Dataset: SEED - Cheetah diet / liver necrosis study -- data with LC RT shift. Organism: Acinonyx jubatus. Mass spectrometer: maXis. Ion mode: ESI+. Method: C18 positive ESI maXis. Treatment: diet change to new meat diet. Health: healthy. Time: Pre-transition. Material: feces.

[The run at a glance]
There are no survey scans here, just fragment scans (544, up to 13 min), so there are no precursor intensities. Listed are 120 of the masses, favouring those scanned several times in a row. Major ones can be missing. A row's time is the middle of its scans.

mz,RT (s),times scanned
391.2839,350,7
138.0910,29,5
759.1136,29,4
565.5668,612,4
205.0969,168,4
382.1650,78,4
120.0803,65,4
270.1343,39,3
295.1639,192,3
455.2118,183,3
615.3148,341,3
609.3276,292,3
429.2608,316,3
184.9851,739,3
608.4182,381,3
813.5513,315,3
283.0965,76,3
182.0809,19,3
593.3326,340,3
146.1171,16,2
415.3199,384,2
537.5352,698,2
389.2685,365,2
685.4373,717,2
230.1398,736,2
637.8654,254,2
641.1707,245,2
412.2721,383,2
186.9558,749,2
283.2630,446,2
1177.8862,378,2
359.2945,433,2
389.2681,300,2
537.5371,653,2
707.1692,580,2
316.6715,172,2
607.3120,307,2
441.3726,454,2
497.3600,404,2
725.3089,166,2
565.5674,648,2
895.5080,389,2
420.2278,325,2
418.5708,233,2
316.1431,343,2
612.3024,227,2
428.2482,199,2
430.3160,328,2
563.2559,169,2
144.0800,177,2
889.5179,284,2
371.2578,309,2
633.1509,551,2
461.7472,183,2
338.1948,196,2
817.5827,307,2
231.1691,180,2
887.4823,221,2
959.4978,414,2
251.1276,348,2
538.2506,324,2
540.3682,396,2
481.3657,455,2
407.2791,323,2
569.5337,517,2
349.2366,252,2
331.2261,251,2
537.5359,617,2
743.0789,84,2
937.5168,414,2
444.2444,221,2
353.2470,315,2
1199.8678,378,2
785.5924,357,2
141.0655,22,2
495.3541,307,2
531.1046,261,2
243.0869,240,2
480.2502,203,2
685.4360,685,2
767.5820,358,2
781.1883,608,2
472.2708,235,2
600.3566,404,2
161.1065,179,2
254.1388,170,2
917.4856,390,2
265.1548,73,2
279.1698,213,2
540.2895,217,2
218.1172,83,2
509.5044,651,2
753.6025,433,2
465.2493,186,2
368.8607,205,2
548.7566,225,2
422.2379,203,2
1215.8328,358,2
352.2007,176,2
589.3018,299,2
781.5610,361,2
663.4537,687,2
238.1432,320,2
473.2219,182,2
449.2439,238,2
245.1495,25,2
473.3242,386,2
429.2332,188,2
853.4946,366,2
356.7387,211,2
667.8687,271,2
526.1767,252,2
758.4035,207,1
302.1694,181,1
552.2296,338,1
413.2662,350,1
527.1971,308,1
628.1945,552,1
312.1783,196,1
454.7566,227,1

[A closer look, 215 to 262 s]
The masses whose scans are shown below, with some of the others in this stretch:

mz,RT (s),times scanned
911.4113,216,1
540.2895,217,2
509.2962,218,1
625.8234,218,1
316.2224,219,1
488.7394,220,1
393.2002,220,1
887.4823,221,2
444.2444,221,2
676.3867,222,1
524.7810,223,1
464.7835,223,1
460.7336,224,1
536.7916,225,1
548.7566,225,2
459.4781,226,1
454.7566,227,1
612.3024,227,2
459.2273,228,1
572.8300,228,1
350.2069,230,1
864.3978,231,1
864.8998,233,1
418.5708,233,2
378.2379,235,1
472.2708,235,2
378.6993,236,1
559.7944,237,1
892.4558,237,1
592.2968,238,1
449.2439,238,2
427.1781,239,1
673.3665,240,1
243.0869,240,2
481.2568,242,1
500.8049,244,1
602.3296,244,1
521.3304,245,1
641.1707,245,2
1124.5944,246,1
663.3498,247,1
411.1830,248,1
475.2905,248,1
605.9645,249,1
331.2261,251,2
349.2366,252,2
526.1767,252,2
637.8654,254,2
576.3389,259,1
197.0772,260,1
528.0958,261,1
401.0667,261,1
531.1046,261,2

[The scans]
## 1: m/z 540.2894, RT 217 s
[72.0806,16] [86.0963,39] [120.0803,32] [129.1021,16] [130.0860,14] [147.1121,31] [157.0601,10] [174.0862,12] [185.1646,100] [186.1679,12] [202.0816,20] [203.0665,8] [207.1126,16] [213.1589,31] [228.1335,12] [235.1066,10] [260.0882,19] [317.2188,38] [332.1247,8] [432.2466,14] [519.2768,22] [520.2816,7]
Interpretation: Fragments with one fitting formula: 174.0862 C6H12N3O3+, 157.0601 C6H9N2O3+, 147.1121 C6H15N2O2+, 130.0860 C6H12NO2+, 129.1021 C6H13N2O+, 120.0803 C8H10N+, 86.0963 C5H12N+, 72.0806 C4H10N+. Often a marker: 120.0803 (phenylalanine immonium); isomers are possible.

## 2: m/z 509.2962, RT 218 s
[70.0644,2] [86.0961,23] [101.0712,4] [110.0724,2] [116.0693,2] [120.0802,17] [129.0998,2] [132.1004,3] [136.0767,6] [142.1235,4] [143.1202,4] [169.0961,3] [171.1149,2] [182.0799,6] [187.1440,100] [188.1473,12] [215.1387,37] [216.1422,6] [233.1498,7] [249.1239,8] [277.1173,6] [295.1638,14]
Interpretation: C25H41N4O7+; most likely C25H40N4O7 as [M+H]+. No structure assigned. Estimated probability 0.88.
Fragment ions: 295.1638 C15H23N2O4+; 277.1173 C14H17N2O4+; 249.1239 C13H17N2O3+; 233.1498 C10H21N2O4+; 215.1387 C10H19N2O3+; 187.1440 C9H19N2O2+; 182.0799 C9H12NO3+; 120.0802 C8H10N+; 101.0712 C4H9N2O+; 86.0961 C5H12N+

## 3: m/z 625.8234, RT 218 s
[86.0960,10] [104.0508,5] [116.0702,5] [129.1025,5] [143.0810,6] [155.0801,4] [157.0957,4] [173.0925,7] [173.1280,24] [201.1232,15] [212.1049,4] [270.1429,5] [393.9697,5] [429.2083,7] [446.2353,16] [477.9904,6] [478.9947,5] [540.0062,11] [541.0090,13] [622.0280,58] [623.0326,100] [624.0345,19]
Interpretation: Fragments with one fitting formula: 143.0810 C6H11N2O2+, 86.0960 C5H12N+.

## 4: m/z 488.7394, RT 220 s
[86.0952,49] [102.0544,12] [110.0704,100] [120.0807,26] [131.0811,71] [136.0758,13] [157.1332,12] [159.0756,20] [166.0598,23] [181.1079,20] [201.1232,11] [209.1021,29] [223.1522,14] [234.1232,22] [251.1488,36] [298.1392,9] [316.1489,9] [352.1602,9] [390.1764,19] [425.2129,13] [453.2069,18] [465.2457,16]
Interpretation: Fragments with one fitting formula: 159.0756 C6H11N2O3+, 157.1332 C8H17N2O+, 136.0758 C8H10NO+, 131.0811 C5H11N2O2+, 120.0807 C8H10N+, 110.0704 C5H8N3+, 102.0544 C4H8NO2+, 86.0952 C5H12N+. Often a marker: 120.0807 (phenylalanine immonium), 110.0704 (histidine immonium), 86.0952 (leucine or isoleucine immonium); isomers are possible.

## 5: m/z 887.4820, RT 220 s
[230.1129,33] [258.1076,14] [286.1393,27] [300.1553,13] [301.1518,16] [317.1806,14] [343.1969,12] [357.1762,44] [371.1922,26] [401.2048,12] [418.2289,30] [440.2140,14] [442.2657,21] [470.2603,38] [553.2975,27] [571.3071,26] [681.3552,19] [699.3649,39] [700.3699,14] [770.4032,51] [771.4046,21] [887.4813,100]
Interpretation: Tentative composition C38H67N10O14+. Estimated probability 0.69.
Fragment ions: 887.4813 C38H67N10O14+ precursor; 301.1518 C13H17N8O+

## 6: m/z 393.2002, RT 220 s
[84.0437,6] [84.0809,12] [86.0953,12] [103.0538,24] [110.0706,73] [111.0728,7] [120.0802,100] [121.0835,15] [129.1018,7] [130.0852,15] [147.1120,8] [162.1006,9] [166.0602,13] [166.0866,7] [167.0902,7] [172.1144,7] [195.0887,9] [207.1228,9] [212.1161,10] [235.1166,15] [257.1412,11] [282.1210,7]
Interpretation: Fragments with one fitting formula: 166.0866 C9H12NO2+, 147.1120 C6H15N2O2+, 120.0802 C8H10N+, 110.0706 C5H8N3+, 103.0538 C8H7+, 86.0953 C5H12N+, 84.0809 C5H10N+, 84.0437 C4H6NO+. Often a marker: 120.0802 (phenylalanine immonium), 110.0706 (histidine immonium); isomers are possible. Candidate ion formulas, none certain: C19H26N6NaO2+ 0.39.

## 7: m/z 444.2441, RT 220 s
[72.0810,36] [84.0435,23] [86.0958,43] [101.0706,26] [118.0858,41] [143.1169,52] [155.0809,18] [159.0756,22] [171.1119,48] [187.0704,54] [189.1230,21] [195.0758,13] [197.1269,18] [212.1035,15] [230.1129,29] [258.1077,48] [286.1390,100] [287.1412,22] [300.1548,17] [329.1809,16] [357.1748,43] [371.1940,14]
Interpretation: Fragments with one fitting formula: 159.0756 C6H11N2O3+, 118.0858 C5H12NO2+, 101.0706 C4H9N2O+, 86.0958 C5H12N+, 84.0435 C4H6NO+, 72.0810 C4H10N+. Often a marker: 86.0958 (leucine or isoleucine immonium), 84.0435 (glutamate or glutamine fragment); isomers are possible.

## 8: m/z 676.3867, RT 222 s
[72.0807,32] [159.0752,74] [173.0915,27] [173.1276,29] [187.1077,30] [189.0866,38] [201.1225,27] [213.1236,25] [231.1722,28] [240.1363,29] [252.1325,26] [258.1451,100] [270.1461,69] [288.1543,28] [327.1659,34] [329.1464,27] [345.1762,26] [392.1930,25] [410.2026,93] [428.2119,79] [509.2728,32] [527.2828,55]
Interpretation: Tentative composition C29H54N7O11+. Estimated probability 0.69.
Fragment ions: 392.1930 C20H28N2O6+•; 327.1659 C14H23N4O5+; 270.1461 C13H16N7+; 252.1325 C12H18N3O3+; 213.1236 C10H17N2O3+; 201.1225 C9H17N2O3+; 187.1077 C8H15N2O3+; 173.1276 C8H17N2O2+; 173.0915 C7H13N2O3+; 159.0752 C6H11N2O3+; 72.0807 C4H10N+

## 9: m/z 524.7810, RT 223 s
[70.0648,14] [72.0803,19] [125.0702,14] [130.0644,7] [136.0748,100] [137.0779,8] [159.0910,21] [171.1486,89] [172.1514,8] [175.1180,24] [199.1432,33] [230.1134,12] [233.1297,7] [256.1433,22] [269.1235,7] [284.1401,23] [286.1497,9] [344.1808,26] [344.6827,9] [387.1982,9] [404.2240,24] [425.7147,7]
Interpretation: Fragments with one fitting formula: 159.0910 C10H11N2+, 130.0644 C9H8N+, 72.0803 C4H10N+, 70.0648 C4H8N+. Often a marker: 159.0910 (tryptophan immonium); isomers are possible.

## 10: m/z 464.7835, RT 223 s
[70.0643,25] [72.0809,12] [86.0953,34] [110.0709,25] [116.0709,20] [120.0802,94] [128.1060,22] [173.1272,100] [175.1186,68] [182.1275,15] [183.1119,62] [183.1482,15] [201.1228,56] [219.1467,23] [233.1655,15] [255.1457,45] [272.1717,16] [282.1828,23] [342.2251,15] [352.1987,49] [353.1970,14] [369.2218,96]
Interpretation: Fragments with one fitting formula: 120.0802 C8H10N+, 116.0709 C5H10NO2+, 86.0953 C5H12N+, 72.0809 C4H10N+, 70.0643 C4H8N+. Often a marker: 120.0802 (phenylalanine immonium), 86.0953 (leucine or isoleucine immonium), 70.0643 (proline immonium); isomers are possible.

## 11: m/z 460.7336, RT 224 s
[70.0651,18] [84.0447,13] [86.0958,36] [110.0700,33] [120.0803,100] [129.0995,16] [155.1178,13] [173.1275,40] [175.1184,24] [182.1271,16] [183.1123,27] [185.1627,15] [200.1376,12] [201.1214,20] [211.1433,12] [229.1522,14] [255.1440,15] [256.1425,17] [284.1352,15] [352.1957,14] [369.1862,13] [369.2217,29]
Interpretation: Fragments with one fitting formula: 155.1178 C8H15N2O+, 120.0803 C8H10N+, 110.0700 C5H8N3+, 86.0958 C5H12N+, 84.0447 C4H6NO+, 70.0651 C4H8N+. Often a marker: 120.0803 (phenylalanine immonium), 110.0700 (histidine immonium), 86.0958 (leucine or isoleucine immonium); isomers are possible.

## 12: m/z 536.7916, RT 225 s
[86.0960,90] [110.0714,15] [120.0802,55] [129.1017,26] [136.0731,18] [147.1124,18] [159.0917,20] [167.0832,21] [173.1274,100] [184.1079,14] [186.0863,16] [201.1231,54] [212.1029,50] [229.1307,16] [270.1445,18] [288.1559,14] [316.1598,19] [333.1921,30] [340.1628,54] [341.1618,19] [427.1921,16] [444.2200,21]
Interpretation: Fragments with one fitting formula: 147.1124 C6H15N2O2+, 120.0802 C8H10N+, 86.0960 C5H12N+. Often a marker: 120.0802 (phenylalanine immonium), 86.0960 (leucine or isoleucine immonium); isomers are possible.

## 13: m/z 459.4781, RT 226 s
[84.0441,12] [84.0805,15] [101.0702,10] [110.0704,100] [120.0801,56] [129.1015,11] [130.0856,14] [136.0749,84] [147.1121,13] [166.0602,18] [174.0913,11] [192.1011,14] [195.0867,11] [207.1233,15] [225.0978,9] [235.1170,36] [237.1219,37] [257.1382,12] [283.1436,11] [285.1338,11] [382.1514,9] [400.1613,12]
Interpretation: Fragments with one fitting formula: 147.1121 C6H15N2O2+, 120.0801 C8H10N+, 110.0704 C5H8N3+, 101.0702 C4H9N2O+, 84.0805 C5H10N+, 84.0441 C4H6NO+. Often a marker: 120.0801 (phenylalanine immonium), 110.0704 (histidine immonium); isomers are possible.

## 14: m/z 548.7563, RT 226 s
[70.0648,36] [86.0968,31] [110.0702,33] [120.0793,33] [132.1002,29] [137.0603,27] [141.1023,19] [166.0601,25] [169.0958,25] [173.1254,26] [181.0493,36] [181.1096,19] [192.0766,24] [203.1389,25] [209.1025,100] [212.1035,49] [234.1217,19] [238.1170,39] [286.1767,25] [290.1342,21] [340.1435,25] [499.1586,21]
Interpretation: Fragments with one fitting formula: 141.1023 C7H13N2O+, 110.0702 C5H8N3+, 86.0968 C5H12N+, 70.0648 C4H8N+. Often a marker: 110.0702 (histidine immonium), 86.0968 (leucine or isoleucine immonium), 70.0648 (proline immonium); isomers are possible.

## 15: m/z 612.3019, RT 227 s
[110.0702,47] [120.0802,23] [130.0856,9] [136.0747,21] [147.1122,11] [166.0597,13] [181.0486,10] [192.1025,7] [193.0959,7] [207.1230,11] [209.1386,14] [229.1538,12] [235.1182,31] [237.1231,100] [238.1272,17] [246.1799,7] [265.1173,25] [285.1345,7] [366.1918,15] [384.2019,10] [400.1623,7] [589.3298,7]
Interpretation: Fragments with one fitting formula: 147.1122 C6H15N2O2+, 120.0802 C8H10N+, 110.0702 C5H8N3+. Often a marker: 120.0802 (phenylalanine immonium), 110.0702 (histidine immonium); isomers are possible.

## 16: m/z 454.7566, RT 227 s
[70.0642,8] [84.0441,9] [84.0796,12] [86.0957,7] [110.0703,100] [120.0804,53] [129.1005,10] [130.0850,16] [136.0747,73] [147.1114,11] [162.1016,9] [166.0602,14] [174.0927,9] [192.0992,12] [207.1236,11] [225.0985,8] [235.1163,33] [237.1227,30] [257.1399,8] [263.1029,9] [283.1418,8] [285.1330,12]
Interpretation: Fragments with one fitting formula: 162.1016 C9H12N3+, 147.1114 C6H15N2O2+, 120.0804 C8H10N+, 110.0703 C5H8N3+, 86.0957 C5H12N+, 84.0796 C5H10N+, 84.0441 C4H6NO+, 70.0642 C4H8N+. Often a marker: 120.0804 (phenylalanine immonium), 110.0703 (histidine immonium); isomers are possible.

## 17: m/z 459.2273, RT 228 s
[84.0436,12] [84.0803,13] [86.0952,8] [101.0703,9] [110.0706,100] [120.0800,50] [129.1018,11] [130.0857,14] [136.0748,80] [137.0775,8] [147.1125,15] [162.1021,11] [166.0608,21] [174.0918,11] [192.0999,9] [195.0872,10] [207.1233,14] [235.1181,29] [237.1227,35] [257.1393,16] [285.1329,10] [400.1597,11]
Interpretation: Fragments with one fitting formula: 120.0800 C8H10N+, 110.0706 C5H8N3+, 101.0703 C4H9N2O+, 86.0952 C5H12N+, 84.0803 C5H10N+, 84.0436 C4H6NO+. Often a marker: 120.0800 (phenylalanine immonium), 110.0706 (histidine immonium); isomers are possible.

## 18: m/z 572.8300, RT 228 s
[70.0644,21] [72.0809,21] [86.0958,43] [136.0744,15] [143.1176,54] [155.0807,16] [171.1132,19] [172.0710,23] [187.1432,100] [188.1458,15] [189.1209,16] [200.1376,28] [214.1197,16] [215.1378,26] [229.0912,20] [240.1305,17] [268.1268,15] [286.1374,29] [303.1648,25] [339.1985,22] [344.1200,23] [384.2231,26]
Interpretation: Fragments with one fitting formula: 143.1176 C7H15N2O+, 86.0958 C5H12N+, 72.0809 C4H10N+, 70.0644 C4H8N+. Often a marker: 86.0958 (leucine or isoleucine immonium), 70.0644 (proline immonium); isomers are possible.

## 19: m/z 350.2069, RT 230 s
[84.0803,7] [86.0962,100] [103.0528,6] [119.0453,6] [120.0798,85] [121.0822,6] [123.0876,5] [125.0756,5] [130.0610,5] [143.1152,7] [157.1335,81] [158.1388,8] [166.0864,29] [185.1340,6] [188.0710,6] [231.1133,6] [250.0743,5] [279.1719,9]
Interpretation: [M+H]+ of C18H27N3O4; a weak lead is Ile-Ala-Phe, CCC(C)C(N)C(=O)NC(C)C(=O)NC(Cc1ccccc1)C(=O)O or something close to it. Estimated probability 0.69.
Fragment ions: 231.1133 C13H15N2O2+ (loss of C5H13NO2); 188.0710 C11H10NO2+ (loss of C7H18N2O2); 166.0864 C9H12NO2+ (loss of C9H16N2O2); 157.1335 C8H17N2O+ (loss of C10H11NO3); 130.0610 C4H8N3O2+; 120.0798 C8H10N+; 119.0453 C3H7N2O3+; 86.0962 C5H12N+; 84.0803 C5H10N+

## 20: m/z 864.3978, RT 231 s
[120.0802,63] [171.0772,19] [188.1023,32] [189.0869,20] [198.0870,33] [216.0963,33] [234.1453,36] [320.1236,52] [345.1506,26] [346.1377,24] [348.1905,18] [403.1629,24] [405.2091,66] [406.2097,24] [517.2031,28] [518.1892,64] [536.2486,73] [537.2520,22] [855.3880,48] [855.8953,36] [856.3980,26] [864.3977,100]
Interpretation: Fragments with one fitting formula: 120.0802 C8H10N+. Often a marker: 120.0802 (phenylalanine immonium); isomers are possible.

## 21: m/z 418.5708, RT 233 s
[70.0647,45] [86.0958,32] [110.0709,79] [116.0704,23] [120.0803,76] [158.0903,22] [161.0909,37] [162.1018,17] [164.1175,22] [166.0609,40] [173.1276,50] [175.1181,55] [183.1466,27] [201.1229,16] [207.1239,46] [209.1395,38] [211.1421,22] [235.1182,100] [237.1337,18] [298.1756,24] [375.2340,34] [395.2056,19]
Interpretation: Fragments with one fitting formula: 164.1175 C9H14N3+, 162.1018 C9H12N3+, 161.0909 C6H13N2O3+, 120.0803 C8H10N+, 116.0704 C5H10NO2+, 86.0958 C5H12N+, 70.0647 C4H8N+. Often a marker: 120.0803 (phenylalanine immonium), 86.0958 (leucine or isoleucine immonium), 70.0647 (proline immonium); isomers are possible.

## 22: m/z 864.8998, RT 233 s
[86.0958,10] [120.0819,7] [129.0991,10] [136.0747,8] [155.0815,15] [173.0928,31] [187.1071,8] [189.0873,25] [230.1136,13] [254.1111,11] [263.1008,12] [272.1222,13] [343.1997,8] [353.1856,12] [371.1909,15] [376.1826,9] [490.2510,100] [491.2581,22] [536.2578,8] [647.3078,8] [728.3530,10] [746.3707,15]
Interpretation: Fragments with one fitting formula: 86.0958 C5H12N+.

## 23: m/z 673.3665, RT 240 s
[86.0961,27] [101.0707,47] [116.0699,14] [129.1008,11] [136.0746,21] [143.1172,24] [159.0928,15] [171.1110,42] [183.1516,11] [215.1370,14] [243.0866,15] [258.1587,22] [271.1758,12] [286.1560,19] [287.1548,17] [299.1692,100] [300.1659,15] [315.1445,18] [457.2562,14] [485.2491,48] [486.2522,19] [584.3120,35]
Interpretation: C32H49N8O8+; most likely C32H48N8O8 as [M+H]+. No structure assigned. Estimated probability 0.90.
Fragment ions: 286.1560 C18H22O3+•; 271.1758 C12H23N4O3+; 258.1587 C15H20N3O+; 143.1172 C7H15N2O+; 136.0746 C8H10NO+; 116.0699 C5H10NO2+; 101.0707 C4H9N2O+; 86.0961 C5H12N+
Structure candidates for C32H48N8O8 [M+H]+, most likely first: CC(C)CC(NC(=O)CN)C(=O)NC(CCC(N)=O)C(=O)NC(Cc1c[nH]c2ccccc12)C(=O)NC(C(=O)NC(C)C(=O)O)C(C)C (in silico) (0.10); not listed (0.90)

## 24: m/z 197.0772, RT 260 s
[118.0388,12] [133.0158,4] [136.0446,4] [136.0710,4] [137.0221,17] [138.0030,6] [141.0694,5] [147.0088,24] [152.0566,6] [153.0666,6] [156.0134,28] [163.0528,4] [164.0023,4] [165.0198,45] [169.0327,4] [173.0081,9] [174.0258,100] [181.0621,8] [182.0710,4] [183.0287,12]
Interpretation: Fragments with one fitting formula: 118.0388 C6H4N3+.

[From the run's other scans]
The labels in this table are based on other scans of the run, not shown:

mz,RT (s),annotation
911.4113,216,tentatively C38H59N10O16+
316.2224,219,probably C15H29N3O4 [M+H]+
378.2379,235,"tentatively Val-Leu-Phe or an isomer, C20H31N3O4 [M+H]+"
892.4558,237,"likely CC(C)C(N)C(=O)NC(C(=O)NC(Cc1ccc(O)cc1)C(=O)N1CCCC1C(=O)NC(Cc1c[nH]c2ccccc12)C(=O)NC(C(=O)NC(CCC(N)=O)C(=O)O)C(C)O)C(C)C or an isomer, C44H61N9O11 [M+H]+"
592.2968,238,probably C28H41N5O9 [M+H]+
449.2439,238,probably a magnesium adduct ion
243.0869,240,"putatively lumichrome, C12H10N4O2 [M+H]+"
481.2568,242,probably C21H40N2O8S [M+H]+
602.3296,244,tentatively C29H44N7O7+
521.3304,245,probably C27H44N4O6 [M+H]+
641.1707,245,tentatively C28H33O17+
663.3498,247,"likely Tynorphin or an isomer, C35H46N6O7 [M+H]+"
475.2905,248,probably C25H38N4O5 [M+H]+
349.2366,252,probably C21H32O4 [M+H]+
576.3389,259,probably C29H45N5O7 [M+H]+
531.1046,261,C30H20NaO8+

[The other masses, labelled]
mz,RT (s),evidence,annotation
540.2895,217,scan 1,unlabelled
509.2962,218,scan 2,probably C25H40N4O7 [M+H]+
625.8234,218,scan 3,unlabelled
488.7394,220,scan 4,unlabelled
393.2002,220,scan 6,unlabelled
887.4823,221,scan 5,tentatively C38H67N10O14+
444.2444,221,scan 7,unlabelled
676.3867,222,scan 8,tentatively C29H54N7O11+
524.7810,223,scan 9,unlabelled
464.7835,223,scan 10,unlabelled
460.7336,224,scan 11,unlabelled
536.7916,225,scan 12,unlabelled
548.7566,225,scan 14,unlabelled
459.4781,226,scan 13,unlabelled
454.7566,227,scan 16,unlabelled
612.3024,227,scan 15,unlabelled
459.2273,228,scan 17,unlabelled
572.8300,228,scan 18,unlabelled
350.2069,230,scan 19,"tentatively Ile-Ala-Phe or an isomer, C18H27N3O4 [M+H]+"
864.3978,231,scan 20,unlabelled
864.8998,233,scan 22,unlabelled
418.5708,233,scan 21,unlabelled
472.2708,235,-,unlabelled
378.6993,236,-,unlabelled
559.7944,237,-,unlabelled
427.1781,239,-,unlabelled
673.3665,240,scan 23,probably C32H48N8O8 [M+H]+
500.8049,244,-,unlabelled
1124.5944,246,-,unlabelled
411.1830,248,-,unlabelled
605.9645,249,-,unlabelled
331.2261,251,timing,probably [M+H-H2O]+ of the molecule that gives 349.2366 (C21H32O4)
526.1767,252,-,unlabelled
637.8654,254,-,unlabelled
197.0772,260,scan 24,unlabelled
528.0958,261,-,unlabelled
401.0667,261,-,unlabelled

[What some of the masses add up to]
- At 252 s, 2 masses probably come from one molecule, C21H32O4: 349.2366 [M+H]+ and 331.2261 [M+H-H2O]+.